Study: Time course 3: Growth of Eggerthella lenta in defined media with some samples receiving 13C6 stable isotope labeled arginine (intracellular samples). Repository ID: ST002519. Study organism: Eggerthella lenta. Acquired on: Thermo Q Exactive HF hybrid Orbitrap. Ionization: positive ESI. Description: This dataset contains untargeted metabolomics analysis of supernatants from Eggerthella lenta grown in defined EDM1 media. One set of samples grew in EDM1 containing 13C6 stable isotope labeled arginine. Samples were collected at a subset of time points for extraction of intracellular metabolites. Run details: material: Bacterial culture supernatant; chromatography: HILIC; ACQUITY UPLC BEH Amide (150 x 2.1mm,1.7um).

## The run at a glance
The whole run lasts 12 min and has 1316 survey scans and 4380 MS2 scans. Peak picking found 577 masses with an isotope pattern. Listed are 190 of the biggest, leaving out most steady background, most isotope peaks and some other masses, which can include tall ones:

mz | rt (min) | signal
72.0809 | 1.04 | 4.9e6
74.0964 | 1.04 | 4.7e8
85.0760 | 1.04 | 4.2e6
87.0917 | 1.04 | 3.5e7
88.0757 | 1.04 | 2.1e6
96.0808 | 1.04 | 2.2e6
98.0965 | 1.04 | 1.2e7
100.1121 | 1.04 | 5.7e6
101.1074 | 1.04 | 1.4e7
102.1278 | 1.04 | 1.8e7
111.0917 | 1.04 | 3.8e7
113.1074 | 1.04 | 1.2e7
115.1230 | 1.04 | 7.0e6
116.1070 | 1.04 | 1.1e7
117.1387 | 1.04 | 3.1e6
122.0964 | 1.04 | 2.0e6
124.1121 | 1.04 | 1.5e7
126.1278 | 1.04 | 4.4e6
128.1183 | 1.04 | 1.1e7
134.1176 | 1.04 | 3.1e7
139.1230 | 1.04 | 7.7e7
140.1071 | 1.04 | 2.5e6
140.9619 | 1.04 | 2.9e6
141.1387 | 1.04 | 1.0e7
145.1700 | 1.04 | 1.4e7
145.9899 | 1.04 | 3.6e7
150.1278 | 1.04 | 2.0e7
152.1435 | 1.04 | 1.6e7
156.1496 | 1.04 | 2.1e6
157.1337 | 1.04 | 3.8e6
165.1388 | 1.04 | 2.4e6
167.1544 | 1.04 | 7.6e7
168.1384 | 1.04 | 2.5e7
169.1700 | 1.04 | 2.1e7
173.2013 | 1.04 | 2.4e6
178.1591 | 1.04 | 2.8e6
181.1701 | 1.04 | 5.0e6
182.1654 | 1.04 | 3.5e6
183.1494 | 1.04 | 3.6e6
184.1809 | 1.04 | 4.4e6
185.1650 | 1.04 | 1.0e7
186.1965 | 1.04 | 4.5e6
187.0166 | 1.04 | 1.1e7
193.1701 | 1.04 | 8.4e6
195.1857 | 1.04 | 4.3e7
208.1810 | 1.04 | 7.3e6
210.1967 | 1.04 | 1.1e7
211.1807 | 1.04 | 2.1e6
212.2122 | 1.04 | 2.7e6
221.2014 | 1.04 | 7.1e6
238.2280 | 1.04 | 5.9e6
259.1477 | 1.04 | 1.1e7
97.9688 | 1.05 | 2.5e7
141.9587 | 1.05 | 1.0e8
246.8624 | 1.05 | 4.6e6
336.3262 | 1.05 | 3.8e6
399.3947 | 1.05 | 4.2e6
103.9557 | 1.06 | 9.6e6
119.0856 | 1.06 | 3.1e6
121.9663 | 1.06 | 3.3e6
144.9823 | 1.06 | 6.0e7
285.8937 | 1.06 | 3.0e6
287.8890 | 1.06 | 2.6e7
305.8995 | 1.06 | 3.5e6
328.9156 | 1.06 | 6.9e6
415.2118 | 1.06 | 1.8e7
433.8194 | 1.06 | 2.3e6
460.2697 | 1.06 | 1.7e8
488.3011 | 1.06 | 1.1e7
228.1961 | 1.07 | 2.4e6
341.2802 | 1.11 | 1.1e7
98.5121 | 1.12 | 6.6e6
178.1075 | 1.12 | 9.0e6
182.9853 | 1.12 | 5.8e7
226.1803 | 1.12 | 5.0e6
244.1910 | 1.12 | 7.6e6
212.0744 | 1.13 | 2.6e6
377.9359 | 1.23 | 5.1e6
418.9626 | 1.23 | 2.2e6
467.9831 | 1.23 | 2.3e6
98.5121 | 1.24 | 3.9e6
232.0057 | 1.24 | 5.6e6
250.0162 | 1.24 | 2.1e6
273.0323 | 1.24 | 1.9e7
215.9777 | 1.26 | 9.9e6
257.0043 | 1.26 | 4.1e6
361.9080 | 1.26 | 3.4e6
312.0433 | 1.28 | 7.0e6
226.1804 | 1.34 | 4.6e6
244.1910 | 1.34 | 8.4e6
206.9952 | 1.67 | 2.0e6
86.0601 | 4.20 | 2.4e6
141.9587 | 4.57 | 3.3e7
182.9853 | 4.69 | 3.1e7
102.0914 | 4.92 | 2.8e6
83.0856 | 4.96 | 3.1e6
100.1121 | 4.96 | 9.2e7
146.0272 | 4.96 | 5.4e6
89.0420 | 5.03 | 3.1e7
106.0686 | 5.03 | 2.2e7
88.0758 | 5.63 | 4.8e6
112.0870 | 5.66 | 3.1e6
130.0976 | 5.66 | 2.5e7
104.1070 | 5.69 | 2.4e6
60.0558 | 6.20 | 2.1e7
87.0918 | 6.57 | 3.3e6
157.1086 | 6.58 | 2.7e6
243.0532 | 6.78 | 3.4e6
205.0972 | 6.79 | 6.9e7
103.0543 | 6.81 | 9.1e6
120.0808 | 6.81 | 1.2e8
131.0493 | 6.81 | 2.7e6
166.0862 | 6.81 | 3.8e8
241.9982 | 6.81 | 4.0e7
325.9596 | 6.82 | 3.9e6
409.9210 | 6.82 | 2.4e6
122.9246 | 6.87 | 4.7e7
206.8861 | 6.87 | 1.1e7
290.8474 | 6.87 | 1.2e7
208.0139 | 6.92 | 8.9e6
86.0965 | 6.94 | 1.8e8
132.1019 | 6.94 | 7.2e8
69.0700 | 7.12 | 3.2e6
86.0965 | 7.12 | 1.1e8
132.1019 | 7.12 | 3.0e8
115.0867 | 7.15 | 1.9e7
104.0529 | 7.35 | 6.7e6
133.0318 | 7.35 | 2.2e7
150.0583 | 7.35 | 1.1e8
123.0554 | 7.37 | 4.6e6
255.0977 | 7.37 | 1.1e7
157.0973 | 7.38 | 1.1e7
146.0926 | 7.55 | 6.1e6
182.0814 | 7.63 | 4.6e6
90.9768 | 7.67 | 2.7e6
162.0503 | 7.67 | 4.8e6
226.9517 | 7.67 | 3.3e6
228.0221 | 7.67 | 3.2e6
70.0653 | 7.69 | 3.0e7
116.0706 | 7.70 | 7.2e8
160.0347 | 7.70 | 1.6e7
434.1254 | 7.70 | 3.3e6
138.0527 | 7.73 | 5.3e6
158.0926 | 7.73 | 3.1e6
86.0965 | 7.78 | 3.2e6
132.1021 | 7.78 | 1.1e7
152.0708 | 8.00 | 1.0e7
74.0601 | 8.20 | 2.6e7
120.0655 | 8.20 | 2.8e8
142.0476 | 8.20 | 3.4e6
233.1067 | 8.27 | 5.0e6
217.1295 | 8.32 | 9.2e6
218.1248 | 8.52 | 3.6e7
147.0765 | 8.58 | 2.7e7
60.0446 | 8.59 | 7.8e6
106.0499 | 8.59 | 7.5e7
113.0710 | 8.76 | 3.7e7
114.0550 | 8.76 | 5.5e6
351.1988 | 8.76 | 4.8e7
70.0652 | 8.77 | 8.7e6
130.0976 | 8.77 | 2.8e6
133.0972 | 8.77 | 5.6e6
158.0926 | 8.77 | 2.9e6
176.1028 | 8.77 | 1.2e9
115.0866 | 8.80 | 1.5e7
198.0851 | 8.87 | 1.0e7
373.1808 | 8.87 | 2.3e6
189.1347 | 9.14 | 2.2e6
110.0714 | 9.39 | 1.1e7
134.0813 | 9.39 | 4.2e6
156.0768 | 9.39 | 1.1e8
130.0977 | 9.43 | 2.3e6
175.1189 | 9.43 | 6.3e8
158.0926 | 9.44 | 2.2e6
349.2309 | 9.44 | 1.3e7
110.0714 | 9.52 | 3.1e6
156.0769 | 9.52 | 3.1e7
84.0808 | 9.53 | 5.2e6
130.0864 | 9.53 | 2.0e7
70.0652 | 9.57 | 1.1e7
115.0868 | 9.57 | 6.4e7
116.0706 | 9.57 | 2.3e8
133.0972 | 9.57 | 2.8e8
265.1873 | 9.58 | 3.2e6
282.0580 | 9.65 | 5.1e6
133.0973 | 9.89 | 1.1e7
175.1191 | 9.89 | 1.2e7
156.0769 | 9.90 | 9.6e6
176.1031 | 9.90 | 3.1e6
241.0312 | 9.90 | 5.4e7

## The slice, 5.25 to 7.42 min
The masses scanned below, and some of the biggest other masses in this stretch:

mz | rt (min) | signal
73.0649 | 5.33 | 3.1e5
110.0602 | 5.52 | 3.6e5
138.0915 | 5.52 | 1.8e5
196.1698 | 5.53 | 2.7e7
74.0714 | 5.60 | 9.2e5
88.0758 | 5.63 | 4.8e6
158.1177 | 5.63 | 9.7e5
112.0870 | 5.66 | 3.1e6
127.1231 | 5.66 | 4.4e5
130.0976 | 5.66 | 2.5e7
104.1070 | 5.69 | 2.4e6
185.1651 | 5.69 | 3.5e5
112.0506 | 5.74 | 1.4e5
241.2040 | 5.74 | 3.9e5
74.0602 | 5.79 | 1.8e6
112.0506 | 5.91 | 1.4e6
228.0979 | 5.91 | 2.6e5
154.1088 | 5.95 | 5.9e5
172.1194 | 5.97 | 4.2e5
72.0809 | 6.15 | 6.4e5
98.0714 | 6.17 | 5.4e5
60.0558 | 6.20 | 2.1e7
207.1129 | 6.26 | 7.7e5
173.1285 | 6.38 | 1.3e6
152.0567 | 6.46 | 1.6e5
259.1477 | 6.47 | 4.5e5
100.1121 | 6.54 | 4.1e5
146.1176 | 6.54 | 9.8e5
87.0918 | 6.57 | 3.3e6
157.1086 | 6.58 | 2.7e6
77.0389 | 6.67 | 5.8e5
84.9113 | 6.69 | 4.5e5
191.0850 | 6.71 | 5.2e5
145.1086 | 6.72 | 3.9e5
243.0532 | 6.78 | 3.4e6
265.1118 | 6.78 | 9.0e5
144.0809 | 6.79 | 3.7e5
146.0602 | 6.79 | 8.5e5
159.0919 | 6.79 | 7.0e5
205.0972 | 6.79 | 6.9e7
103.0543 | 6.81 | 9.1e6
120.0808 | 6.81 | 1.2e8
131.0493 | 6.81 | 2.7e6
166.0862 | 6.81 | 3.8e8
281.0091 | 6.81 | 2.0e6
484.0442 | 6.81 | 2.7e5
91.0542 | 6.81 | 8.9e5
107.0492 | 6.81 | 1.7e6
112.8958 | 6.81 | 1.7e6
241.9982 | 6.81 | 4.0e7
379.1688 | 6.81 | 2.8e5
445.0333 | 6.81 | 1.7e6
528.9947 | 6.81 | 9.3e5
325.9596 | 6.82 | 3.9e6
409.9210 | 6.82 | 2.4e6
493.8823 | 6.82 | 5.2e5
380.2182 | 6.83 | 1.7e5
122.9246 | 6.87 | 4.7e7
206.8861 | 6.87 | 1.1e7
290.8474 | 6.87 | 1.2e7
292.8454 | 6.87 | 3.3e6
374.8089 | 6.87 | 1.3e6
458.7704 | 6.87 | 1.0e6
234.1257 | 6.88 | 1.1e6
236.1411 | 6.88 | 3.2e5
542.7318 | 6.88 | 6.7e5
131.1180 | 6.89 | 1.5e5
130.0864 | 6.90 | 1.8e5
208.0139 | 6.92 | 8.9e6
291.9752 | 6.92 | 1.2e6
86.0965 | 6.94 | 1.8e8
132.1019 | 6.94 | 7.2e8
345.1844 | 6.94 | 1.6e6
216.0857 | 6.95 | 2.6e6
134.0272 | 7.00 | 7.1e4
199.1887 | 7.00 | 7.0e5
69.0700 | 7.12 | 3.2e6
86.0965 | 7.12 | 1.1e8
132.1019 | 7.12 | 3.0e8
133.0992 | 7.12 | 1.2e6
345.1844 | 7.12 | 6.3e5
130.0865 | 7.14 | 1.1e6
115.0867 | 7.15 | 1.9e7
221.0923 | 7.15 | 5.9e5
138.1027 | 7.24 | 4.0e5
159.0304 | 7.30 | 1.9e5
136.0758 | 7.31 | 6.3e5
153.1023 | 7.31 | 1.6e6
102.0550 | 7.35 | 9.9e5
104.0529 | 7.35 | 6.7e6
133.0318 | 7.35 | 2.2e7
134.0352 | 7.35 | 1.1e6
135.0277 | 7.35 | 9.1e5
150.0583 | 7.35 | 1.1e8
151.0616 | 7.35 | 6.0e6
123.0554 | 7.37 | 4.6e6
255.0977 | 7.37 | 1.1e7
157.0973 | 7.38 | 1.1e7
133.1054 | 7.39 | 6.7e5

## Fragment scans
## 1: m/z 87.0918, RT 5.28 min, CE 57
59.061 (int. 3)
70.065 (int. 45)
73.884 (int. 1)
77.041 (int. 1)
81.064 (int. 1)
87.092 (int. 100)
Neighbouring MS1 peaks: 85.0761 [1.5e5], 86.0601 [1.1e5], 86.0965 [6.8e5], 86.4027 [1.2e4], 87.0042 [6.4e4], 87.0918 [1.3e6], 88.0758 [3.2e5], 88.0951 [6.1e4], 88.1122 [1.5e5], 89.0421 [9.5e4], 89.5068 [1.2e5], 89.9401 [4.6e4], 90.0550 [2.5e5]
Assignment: Ion C4H11N2+, likely [M+H]+ of C4H10N2; structure open.
Peaks:
- 87.092 = precursor
- 70.065 = C4H8N+ (loss of NH3)
- 59.061 = C2H7N2+ (loss of C2H4)
Structure candidates for C4H10N2 [M+H]+, most likely first:
- Piperazine, C1CNCCN1 (16%)
- pyrrolidin-3-amine, NC1CCNC1 (4%)
- other (80%)

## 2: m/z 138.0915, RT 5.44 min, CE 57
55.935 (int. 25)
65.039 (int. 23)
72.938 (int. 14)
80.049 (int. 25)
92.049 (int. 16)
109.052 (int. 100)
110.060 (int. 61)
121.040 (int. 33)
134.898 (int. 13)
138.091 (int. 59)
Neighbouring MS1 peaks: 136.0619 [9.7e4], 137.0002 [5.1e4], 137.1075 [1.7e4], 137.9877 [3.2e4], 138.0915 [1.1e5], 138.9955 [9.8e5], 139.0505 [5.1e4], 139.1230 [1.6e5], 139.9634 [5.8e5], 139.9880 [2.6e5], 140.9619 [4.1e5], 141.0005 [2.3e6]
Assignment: Ion C8H12NO+, likely [M+H]+ of C8H11NO; structure open.
Peaks:
- 138.091 = precursor
- 110.060 = C6H8NO+ (loss of C2H4)
- 109.052 = C6H7NO+•
- 92.049 = C6H6N+ (loss of C2H6O)
- 80.049 = C5H6N+ (loss of C3H6O)
- 65.039 = C5H5+ (loss of C3H7NO)

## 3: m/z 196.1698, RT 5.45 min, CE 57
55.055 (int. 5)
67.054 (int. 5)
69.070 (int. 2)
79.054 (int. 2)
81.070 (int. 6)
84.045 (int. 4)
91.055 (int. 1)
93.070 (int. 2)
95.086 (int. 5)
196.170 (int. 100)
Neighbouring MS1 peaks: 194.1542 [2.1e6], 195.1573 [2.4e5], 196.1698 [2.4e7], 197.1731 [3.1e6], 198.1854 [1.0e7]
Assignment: Ion C12H22NO+, likely [M+H]+ of C12H21NO; structure open.
Peaks:
- 196.170 = precursor
- 95.086 = C7H11+
- 93.070 = C7H9+
- 91.055 = C7H7+
- 84.045 = C4H6NO+
- 81.070 = C6H9+
- 79.054 = C6H7+
- 69.070 = C5H9+
- 67.054 = C5H7+
- 55.055 = C4H7+
Structure candidates for C12H21NO [M+H]+, most likely first:
- 5-[(E)-oct-1-enyl]pyrrolidin-2-one, CCCCCCC=CC1CCC(=O)N1 (16%)
- other (84%)

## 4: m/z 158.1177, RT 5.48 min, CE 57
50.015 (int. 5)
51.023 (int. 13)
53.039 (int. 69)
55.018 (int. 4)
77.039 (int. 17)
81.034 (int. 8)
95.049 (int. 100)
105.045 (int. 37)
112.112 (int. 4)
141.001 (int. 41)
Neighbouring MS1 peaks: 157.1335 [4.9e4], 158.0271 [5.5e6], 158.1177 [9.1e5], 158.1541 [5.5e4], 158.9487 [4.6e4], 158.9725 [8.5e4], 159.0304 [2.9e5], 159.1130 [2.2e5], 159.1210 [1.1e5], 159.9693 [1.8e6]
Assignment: Ion formula C8H16NO2+; adduct and structure open.
Peaks:
- 95.049 = C6H7O+
- 81.034 = C5H5O+
- 77.039 = C6H5+
- 53.039 = C4H5+
- 51.023 = C4H3+

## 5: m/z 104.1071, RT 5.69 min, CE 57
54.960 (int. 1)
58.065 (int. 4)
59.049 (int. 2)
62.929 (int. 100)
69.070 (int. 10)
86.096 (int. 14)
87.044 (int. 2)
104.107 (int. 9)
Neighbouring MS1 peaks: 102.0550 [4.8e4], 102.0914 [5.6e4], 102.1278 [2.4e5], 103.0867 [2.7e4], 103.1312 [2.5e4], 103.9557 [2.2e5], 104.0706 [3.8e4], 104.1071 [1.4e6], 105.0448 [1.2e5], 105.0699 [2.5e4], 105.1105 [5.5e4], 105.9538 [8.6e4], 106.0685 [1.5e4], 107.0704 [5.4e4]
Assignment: Ion formula C5H14NO+; adduct and structure open. Some main peaks are unassigned, so the spectrum may be mixed.

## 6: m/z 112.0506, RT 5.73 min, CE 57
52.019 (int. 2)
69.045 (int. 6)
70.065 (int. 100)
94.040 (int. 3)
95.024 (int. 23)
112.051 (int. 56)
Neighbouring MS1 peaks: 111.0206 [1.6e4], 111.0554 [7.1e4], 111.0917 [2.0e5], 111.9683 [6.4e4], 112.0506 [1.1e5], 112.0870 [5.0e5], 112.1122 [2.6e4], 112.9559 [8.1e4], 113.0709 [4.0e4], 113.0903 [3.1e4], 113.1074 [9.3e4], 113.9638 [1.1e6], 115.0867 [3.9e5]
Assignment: Ion C4H6N3O+, likely [M+H]+ of C4H5N3O; structure open. Some main peaks are unassigned, so the spectrum may be mixed. The spectrum may be mixed.

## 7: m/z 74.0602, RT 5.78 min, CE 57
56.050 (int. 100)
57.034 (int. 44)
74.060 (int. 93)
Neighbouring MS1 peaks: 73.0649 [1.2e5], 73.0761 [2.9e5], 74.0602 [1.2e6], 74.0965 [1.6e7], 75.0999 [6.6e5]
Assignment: Ion C3H8NO+, likely [M+H]+ of C3H7NO; structure open. The spectrum may be mixed.
Peaks:
- 74.060 = precursor
- 57.034 = C3H5O+ (loss of NH3)
- 56.050 = C3H6N+ (loss of H2O)
Structure candidates for C3H7NO [M+H]+, most likely first:
- Aminoacetone, CC(=O)CN (22%)
- Propanamide, CCC(N)=O (9%)
- 2-aminoprop-2-en-1-ol, C=C(N)CO (3%)
- other (66%)

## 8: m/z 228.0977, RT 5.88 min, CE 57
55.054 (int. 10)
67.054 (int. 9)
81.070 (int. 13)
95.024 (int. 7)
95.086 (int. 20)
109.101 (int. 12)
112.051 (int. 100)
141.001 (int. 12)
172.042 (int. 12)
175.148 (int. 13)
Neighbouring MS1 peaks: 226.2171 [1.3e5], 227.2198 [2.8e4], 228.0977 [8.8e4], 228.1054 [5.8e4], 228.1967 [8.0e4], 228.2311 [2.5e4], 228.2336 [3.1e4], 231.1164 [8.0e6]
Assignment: [M+H]+ of C9H13N3O4; a weak lead is Deoxycytidine, N=c1ccn(C2CC(O)C(CO)O2)c(O)n1 or something close to it. The spectrum may be mixed.
Peaks:
- 112.051 = C4H6N3O+
- 109.101 = C8H13+
- 95.086 = C7H11+
- 95.024 = C4H3N2O+
- 81.070 = C6H9+
- 67.054 = C5H7+
- 55.054 = C4H7+
Structure candidates for C9H13N3O4 [M+H]+, most likely first:
- Deoxycytidine, N=c1ccn(C2CC(O)C(CO)O2)c(O)n1 (34%)
- CC1OC(n2ccc(N)nc2=O)C(O)C1O (4%)
- Pentopyranine-C, N=c1ccn(C2OCC(O)CC2O)c(O)n1 (3%)
- other (59%)

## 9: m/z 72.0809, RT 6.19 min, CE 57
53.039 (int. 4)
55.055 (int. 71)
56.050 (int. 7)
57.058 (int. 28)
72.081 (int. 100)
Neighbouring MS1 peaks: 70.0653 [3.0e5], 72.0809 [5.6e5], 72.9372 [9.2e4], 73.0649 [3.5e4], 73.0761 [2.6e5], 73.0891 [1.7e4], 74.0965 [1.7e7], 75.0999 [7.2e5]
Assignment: Ion C4H10N+, likely [M+H]+ of C4H9N; structure open.
Peaks:
- 72.081 = precursor
- 56.050 = C3H6N+ (loss of CH4)
- 55.055 = C4H7+ (loss of NH3)
Structure candidates, most likely first:
- Pyrrolidine, C1CCNC1 as [M+H]+ (42%)
- 1-amino-2-methylpropan-2-ol, CC(C)(O)CN as [M+H-H2O]+ (5%)
- other (53%)

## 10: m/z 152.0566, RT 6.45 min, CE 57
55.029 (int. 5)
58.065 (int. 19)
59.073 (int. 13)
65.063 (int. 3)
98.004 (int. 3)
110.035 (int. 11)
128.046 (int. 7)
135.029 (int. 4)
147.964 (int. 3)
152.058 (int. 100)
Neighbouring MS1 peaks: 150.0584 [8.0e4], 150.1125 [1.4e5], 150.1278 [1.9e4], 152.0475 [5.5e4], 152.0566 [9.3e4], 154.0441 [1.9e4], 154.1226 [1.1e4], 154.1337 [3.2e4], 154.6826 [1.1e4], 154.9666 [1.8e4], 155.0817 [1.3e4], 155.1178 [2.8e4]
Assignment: Ion formula C5H6N5O+; adduct and structure open.

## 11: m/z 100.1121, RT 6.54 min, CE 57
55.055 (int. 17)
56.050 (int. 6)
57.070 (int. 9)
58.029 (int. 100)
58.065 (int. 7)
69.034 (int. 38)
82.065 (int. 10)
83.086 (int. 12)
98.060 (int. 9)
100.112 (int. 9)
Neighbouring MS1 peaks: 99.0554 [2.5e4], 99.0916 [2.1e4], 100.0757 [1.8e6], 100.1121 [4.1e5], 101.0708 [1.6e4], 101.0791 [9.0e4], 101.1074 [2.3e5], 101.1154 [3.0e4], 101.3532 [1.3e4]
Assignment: Ion formula C6H14N+; adduct and structure open. The spectrum may be mixed.

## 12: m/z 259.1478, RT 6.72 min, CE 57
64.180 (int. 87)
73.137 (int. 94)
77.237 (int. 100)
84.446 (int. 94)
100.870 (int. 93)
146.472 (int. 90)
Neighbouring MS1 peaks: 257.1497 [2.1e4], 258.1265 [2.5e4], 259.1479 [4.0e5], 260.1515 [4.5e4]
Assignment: Likely inorganic or metal-containing ion. A better scan would help confirm this.

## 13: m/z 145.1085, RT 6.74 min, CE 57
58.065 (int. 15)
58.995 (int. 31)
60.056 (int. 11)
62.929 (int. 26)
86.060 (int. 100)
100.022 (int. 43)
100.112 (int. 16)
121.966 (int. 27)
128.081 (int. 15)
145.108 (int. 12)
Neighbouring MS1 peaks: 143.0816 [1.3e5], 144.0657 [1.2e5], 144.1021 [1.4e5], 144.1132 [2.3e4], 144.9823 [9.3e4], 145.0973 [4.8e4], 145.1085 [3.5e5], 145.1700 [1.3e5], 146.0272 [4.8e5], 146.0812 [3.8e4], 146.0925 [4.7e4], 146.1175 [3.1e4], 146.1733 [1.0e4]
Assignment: Ion formula C5H13N4O+; adduct and structure open. A better scan would help confirm this.

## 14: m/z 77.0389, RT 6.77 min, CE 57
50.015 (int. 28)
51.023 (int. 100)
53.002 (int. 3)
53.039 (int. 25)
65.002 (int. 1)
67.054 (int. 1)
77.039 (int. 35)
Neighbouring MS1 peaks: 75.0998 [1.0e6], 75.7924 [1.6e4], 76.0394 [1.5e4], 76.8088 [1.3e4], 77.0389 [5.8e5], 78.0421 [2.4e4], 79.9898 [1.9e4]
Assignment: Ion formula C6H5+; adduct and structure open.
Peaks:
- 77.039 = precursor
- 51.023 = C4H3+ (loss of C2H2)
- 50.015 = C4H2+•

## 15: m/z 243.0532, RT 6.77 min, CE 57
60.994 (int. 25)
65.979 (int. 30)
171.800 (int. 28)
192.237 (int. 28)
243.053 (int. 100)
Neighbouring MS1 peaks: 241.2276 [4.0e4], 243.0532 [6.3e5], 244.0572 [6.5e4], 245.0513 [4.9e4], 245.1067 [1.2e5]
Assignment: Ion formula C11H12KN2O2+; adduct and structure open. Another ion of the same compound would help confirm this. Some main peaks are unassigned, so the spectrum may be mixed.

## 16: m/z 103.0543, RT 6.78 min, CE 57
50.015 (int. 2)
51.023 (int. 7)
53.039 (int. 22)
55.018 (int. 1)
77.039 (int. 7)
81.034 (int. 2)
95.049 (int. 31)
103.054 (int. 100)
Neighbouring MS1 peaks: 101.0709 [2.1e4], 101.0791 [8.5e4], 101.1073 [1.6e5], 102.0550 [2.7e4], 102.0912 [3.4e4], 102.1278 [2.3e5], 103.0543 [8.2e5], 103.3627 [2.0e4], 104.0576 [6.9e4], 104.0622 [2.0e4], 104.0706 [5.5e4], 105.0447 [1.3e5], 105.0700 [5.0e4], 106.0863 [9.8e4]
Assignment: Ion formula C8H7+; adduct and structure open.
Peaks:
- 103.054 = precursor
- 77.039 = C6H5+ (loss of C2H2)
- 53.039 = C4H5+ (loss of C4H2)
- 51.023 = C4H3+ (loss of C4H4)

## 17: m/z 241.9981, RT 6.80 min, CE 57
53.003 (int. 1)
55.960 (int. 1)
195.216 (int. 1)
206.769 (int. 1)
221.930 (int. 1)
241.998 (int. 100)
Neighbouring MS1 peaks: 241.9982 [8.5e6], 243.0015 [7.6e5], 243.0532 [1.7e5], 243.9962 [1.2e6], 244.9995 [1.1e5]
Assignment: Likely inorganic or metal-containing ion.

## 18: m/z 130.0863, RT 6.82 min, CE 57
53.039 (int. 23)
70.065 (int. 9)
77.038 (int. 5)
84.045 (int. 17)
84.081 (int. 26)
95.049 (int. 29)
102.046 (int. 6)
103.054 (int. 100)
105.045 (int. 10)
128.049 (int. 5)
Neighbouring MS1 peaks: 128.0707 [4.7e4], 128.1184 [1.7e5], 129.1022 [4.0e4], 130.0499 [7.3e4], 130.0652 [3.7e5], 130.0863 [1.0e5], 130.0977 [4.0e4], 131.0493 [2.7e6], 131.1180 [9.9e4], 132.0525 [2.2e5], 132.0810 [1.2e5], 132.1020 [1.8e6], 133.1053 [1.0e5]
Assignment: Ion C6H12NO2+, likely [M+H]+ of C6H11NO2; structure open. The spectrum may be mixed.

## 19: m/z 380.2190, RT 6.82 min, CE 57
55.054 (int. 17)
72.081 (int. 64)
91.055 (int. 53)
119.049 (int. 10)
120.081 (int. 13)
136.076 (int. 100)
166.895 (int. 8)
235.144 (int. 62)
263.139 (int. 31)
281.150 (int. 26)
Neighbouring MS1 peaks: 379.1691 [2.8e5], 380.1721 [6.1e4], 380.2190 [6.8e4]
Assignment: [M+H]+ of C19H29N3O5; a weak lead is Tyr-Val-Val, CC(C)C(NC(=O)C(NC(=O)C(N)Cc1ccc(O)cc1)C(C)C)C(=O)O or something close to it.
Peaks:
- 281.150 = C14H21N2O4+ (loss of C5H9NO)
- 263.139 = C14H19N2O3+
- 235.144 = C13H19N2O2+
- 136.076 = C8H10NO+
- 120.081 = C8H10N+
- 119.049 = C8H7O+
- 91.055 = C7H7+
- 72.081 = C4H10N+
- 55.054 = C4H7+
Structure candidates for C19H29N3O5 [M+H]+, most likely first:
- Tyr-Val-Val, CC(C)C(NC(=O)C(NC(=O)C(N)Cc1ccc(O)cc1)C(C)C)C(=O)O (43%)
- other (57%)

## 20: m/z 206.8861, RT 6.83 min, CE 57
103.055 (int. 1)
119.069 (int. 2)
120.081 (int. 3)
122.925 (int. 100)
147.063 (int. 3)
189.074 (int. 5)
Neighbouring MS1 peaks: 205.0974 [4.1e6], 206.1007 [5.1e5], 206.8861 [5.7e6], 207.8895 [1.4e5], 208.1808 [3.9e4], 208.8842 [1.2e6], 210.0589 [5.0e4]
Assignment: Likely inorganic or metal-containing ion.

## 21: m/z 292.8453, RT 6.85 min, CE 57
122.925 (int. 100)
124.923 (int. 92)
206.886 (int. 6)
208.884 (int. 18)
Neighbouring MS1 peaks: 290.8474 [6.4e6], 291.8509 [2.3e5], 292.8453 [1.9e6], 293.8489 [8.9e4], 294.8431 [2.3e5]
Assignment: Likely inorganic or metal-containing ion.

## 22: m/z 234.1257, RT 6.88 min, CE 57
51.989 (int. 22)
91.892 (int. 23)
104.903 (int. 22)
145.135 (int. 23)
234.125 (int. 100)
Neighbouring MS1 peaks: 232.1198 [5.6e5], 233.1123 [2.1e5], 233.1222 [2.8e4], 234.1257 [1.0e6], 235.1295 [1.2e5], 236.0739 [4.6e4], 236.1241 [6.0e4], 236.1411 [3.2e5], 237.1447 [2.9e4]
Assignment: Ion formula C12H21KNO+; adduct and structure open. Another ion of the same compound would help confirm this.

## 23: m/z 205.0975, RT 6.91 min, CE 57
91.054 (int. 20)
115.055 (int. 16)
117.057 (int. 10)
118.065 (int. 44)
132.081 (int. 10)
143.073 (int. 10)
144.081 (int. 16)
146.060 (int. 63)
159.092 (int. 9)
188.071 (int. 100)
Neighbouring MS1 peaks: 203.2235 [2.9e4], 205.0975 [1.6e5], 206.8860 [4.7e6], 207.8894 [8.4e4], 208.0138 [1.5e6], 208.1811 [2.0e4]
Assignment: Tryptophan, C11H12N2O2, [M+H]+, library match (level 2). SMILES NC(Cc1c[nH]c2ccccc12)C(=O)O.
Peaks:
- 188.071 = C11H10NO2+ (loss of NH3)
- 159.092 = C10H11N2+ tryptophan immonium
- 146.060 = C9H8NO+ (loss of C2H5NO)
- 144.081 = C10H10N+ (loss of CH3NO2)
- 143.073 = C10H9N+•
- 132.081 = C9H10N+ (piece *Cc1c[nH]c2ccccc12)
- 118.065 = C8H8N+ (piece *c1c[nH]c2ccccc12)
- 115.055 = C9H7+ (loss of C2H6N2O2)
- 91.054 = C7H7+

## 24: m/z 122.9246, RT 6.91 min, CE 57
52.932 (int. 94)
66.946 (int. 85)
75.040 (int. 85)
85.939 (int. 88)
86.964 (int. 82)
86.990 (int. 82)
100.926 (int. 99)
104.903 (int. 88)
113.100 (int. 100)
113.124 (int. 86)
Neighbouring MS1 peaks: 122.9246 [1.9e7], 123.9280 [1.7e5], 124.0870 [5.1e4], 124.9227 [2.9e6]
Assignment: Likely inorganic or metal-containing ion.

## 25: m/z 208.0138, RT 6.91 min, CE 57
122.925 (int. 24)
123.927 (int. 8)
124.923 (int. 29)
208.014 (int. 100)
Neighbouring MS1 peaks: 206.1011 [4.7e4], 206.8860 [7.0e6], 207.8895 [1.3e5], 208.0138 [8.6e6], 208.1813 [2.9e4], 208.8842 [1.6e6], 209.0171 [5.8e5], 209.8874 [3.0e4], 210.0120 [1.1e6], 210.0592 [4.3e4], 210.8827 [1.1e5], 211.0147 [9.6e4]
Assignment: Likely inorganic or metal-containing ion.

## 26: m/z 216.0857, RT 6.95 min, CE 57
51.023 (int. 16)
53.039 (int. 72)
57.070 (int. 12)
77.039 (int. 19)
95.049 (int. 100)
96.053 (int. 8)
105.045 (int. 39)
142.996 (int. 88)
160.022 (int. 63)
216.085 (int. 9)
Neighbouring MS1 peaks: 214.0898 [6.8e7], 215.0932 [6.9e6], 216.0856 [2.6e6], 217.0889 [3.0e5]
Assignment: Mass differences fit C4H8 to 160.022. Small ions: 105.045 C6H5N2+, 95.049 C6H7O+, 77.039 C6H5+, 57.070 C4H9+, 53.039 C4H5+, 51.023 C4H3+. No confident formula. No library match.

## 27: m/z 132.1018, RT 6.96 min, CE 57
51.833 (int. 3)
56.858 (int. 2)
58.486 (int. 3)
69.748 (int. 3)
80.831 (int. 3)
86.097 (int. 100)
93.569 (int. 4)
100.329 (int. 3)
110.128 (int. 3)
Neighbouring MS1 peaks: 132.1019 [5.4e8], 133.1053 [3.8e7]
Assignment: Ion C6H14NO2+, likely [M+H]+ of C6H13NO2; structure open. Likely class: Carboxylic acids and derivatives. A better scan would help confirm this.
Peaks:
- 86.097 = C5H12N+ (loss of CH2O2)
Structure candidates for C6H13NO2 [M+H]+, most likely first:
- Isoleucine, CCC(C)C(N)C(=O)O (25%)
- Leucine, CC(C)CC(N)C(=O)O (4%)
- other (71%)

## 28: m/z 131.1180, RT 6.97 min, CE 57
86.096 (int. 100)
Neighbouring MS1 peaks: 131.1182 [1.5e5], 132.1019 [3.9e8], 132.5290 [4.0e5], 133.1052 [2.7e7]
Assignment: Ion C6H15N2O+, likely [M+H]+ of C6H14N2O; structure open. A better scan would help confirm this. The spectrum may be mixed.
Peaks:
- 86.096 = C5H12N+ (loss of CH3NO)
Structure candidates for C6H14N2O [M+H]+, most likely first:
- isoleucinamide, CCC(C)C(N)C(N)=O (22%)
- CC(C)CC(N)C(N)=O (10%)
- other (68%)

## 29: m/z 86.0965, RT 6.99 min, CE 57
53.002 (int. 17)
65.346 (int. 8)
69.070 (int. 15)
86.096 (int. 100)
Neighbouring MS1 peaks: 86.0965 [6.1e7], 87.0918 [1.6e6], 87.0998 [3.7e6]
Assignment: Elutes with scan 27, whose fragments include this mass, so it may be a piece broken off in the ion source. Without that clue: Ion formula C5H12N+; adduct and structure open.

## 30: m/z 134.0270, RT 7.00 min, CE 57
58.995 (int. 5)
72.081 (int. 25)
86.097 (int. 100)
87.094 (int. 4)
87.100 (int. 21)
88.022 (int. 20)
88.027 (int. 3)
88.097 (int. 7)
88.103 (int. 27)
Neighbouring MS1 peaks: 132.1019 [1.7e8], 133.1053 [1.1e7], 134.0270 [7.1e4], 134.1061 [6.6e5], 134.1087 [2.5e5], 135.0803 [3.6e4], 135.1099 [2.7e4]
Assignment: Ion formula C4H8NO2S+; adduct and structure open. Some main peaks are unassigned, so the spectrum may be mixed. The spectrum may be mixed.

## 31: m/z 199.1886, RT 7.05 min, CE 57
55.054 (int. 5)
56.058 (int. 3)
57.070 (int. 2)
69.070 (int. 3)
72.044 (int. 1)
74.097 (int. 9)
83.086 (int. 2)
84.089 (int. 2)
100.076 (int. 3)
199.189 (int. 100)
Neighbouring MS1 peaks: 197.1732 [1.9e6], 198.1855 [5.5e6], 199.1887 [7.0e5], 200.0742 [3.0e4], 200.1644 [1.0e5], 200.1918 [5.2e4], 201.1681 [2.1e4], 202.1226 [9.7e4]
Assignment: Tentatively Azacyclotridecan-2-one, O=C1CCCCCCCCCCCN1 (C12H23NO, [M+H]+). What was isolated is the M+1 isotope of that ion.

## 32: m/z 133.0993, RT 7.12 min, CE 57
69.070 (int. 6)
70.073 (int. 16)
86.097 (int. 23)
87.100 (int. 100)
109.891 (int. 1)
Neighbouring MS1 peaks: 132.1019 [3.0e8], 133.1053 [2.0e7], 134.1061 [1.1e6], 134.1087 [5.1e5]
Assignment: Small ions: 86.097 C5H12N+, 69.070 C5H9+. Commonly read as 86.097 (leucine or isoleucine immonium), though other structures fit. No confident formula. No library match. The spectrum may be mixed.

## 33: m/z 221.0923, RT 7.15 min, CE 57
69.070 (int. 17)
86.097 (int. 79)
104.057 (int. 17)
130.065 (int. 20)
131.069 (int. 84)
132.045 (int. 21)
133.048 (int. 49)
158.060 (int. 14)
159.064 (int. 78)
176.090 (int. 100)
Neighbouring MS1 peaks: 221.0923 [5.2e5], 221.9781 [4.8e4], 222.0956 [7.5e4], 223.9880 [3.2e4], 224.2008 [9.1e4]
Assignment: Ion formula C11H13N2O3+; adduct and structure open. A better scan would help confirm this. Some main peaks are unassigned, so the spectrum may be mixed.

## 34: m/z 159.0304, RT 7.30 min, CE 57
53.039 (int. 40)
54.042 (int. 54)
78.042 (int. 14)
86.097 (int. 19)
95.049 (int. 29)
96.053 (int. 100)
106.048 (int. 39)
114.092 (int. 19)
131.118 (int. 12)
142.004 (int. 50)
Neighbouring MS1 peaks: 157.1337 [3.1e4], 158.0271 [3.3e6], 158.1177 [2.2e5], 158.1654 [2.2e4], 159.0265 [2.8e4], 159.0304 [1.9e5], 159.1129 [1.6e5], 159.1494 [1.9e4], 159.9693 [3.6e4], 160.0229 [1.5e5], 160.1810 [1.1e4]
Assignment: Ion formula C6H8NO2S+; adduct and structure open. What was isolated is the M+1 isotope of that ion. The spectrum may be mixed.

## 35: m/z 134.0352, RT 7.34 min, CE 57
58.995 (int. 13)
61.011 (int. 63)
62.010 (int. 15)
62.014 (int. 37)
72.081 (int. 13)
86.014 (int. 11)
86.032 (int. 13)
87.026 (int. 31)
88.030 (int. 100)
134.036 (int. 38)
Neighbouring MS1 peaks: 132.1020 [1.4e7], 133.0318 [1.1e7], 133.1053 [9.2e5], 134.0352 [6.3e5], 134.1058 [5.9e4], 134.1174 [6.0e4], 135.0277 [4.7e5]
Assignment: Ion formula C5H9O2S+; adduct and structure open. What was isolated is the M+1 isotope of that ion.

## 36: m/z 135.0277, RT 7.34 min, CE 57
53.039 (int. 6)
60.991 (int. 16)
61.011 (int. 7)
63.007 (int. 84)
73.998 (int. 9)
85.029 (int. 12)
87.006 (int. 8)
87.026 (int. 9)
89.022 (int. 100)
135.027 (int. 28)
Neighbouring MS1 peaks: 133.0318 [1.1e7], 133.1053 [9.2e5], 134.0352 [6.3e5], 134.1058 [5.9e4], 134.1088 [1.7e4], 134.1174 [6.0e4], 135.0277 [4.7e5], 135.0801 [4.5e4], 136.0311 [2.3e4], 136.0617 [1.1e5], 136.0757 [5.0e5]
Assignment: Mass differences fit CH2O2 to 89.022. Small ions: 85.029 C4H5O2+. No confident formula. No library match.

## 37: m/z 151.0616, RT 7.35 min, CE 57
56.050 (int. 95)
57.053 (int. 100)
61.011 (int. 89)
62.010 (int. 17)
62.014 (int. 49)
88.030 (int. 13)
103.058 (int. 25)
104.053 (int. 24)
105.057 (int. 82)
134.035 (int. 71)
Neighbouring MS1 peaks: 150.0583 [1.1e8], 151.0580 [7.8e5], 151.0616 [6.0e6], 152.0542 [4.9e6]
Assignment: Ion formula C5H12NO2S+; adduct and structure open. What was isolated is the M+1 isotope of that ion.

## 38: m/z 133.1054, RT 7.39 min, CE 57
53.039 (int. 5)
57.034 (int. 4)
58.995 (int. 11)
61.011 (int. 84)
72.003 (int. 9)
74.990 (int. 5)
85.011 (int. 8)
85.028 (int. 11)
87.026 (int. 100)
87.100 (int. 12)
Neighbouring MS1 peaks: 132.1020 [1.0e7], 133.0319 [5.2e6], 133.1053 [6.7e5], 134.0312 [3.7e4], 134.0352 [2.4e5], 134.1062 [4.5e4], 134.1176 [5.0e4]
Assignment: Ion formula C6H14NO2+; adduct and structure open. What was isolated is the M+1 isotope of that ion. The spectrum may be mixed.

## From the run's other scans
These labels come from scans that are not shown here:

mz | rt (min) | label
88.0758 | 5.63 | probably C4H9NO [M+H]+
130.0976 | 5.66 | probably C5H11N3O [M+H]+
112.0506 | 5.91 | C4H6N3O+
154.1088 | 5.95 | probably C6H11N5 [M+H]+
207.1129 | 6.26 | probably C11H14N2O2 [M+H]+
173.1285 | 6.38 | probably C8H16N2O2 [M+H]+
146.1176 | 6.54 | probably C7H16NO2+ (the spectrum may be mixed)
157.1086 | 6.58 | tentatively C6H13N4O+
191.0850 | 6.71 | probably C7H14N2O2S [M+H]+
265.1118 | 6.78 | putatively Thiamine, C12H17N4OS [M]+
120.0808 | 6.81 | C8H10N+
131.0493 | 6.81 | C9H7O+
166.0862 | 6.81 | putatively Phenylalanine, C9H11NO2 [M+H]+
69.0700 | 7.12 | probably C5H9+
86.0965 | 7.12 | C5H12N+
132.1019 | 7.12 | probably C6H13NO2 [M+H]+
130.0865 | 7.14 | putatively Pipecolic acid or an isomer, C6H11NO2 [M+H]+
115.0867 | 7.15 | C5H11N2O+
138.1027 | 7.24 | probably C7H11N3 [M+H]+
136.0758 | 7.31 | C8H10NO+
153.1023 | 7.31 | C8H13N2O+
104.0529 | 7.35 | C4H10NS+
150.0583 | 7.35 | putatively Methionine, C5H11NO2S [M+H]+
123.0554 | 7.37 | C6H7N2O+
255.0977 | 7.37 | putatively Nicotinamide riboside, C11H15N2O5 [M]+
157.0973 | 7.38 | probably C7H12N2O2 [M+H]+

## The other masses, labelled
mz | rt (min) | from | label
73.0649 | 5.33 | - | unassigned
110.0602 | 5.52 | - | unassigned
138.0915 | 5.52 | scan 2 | probably C8H11NO [M+H]+
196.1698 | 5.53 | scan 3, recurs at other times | probably C12H21NO [M+H]+ (perhaps background, or a peak's tail)
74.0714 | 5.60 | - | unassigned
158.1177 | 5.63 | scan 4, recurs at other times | C8H16NO2+ (perhaps background, or a peak's tail)
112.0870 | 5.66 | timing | probably [M+H-H2O]+ of the molecule that gives 130.0976 (C5H11N3O)
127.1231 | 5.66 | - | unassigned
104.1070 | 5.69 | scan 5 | probably C5H14NO+ (the spectrum may be mixed)
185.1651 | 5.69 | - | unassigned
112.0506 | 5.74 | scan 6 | probably C4H5N3O [M+H]+ (the spectrum may be mixed)
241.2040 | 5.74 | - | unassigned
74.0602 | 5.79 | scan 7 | probably C3H7NO [M+H]+ (the spectrum may be mixed)
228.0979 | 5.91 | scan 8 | tentatively Deoxycytidine or an isomer, C9H13N3O4 [M+H]+ (the spectrum may be mixed)
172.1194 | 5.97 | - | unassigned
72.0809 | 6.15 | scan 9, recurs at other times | probably C4H9N [M+H]+ (perhaps background, or a peak's tail)
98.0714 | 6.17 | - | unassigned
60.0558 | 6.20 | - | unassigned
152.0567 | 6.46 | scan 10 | probably C5H6N5O+
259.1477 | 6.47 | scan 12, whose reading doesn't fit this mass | unassigned
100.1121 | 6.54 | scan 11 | probably C6H14N+ (the spectrum may be mixed)
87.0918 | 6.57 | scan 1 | probably C4H10N2 [M+H]+
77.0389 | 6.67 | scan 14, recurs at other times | C6H5+ (perhaps background, or a peak's tail)
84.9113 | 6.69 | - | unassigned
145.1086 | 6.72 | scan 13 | probably C5H13N4O+
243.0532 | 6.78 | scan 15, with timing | probably [M+K]+ of the molecule that gives 205.0972 (putatively Tryptophan)
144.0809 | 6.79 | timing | probably an in-source fragment of the molecule that gives 205.0972 (putatively Tryptophan)
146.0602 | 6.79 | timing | probably an in-source fragment of the molecule that gives 205.0972 (putatively Tryptophan)
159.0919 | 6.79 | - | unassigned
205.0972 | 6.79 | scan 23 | putatively Tryptophan, C11H12N2O2 [M+H]+
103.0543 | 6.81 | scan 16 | C8H7+
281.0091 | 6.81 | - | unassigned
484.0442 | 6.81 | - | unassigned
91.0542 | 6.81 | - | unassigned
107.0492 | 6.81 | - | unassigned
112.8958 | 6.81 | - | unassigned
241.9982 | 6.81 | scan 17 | probably an inorganic or metal-containing ion
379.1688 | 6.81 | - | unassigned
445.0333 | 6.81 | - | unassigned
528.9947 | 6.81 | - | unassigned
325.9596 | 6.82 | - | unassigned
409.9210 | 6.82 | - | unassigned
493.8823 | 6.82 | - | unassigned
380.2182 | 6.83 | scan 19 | tentatively Tyr-Val-Val or an isomer, C19H29N3O5 [M+H]+
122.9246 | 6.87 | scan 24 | probably an inorganic or metal-containing ion
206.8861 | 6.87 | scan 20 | probably an inorganic or metal-containing ion
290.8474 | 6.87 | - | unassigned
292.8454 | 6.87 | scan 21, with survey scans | probably an isotope peak of 290.8474
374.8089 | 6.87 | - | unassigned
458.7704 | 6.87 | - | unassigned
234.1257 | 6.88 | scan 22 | probably C12H21KNO+
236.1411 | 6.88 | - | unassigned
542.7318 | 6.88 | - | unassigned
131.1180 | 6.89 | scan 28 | probably C6H14N2O [M+H]+ (the spectrum may be mixed)
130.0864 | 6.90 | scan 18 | probably C6H11NO2 [M+H]+ (the spectrum may be mixed)
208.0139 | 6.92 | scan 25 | probably an inorganic or metal-containing ion
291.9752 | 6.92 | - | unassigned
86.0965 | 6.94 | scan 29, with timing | C5H12N+, probably an in-source fragment of the molecule that gives 132.1019 (C6H13NO2)
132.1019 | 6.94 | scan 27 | probably C6H13NO2 [M+H]+
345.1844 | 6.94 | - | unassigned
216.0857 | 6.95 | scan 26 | unassigned
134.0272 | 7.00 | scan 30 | probably C4H8NO2S+ (the spectrum may be mixed)
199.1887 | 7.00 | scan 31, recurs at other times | perhaps an isotope peak of C12H24NO+ (perhaps background, or a peak's tail)
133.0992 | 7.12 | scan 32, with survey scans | probably an isotope peak of 132.1019
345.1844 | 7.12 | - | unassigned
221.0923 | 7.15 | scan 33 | probably C11H13N2O3+ (the spectrum may be mixed)
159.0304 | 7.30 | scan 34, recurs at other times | perhaps an isotope peak of C6H8NO2S+ (perhaps background, or a peak's tail)
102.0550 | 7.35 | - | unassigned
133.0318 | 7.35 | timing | probably [M+H-NH3]+ of the molecule that gives 150.0583 (putatively Methionine)
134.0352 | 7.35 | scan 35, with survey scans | probably an isotope peak of 133.0318
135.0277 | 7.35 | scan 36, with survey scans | probably an isotope peak of 133.0318
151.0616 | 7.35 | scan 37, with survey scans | probably an isotope peak of 150.0583
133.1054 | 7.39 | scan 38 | perhaps an isotope peak of C6H14NO2+

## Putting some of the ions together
- At 5.66 min, 2 masses probably come from one molecule, C5H11N3O: 130.0976 [M+H]+ and 112.0870 [M+H-H2O]+.
- At 6.79 min, 4 masses probably come from one molecule, putatively Tryptophan (C11H12N2O2): 205.0972 [M+H]+, 243.0532 [M+K]+, 144.0809 fragment and 146.0602 fragment.
- At 6.94 min, 2 masses probably come from one molecule, C6H13NO2: 132.1019 [M+H]+ and 86.0965 fragment.
- At 7.35 min, 2 masses probably come from one molecule, putatively Methionine (C5H11NO2S): 150.0583 [M+H]+ and 133.0318 [M+H-NH3]+.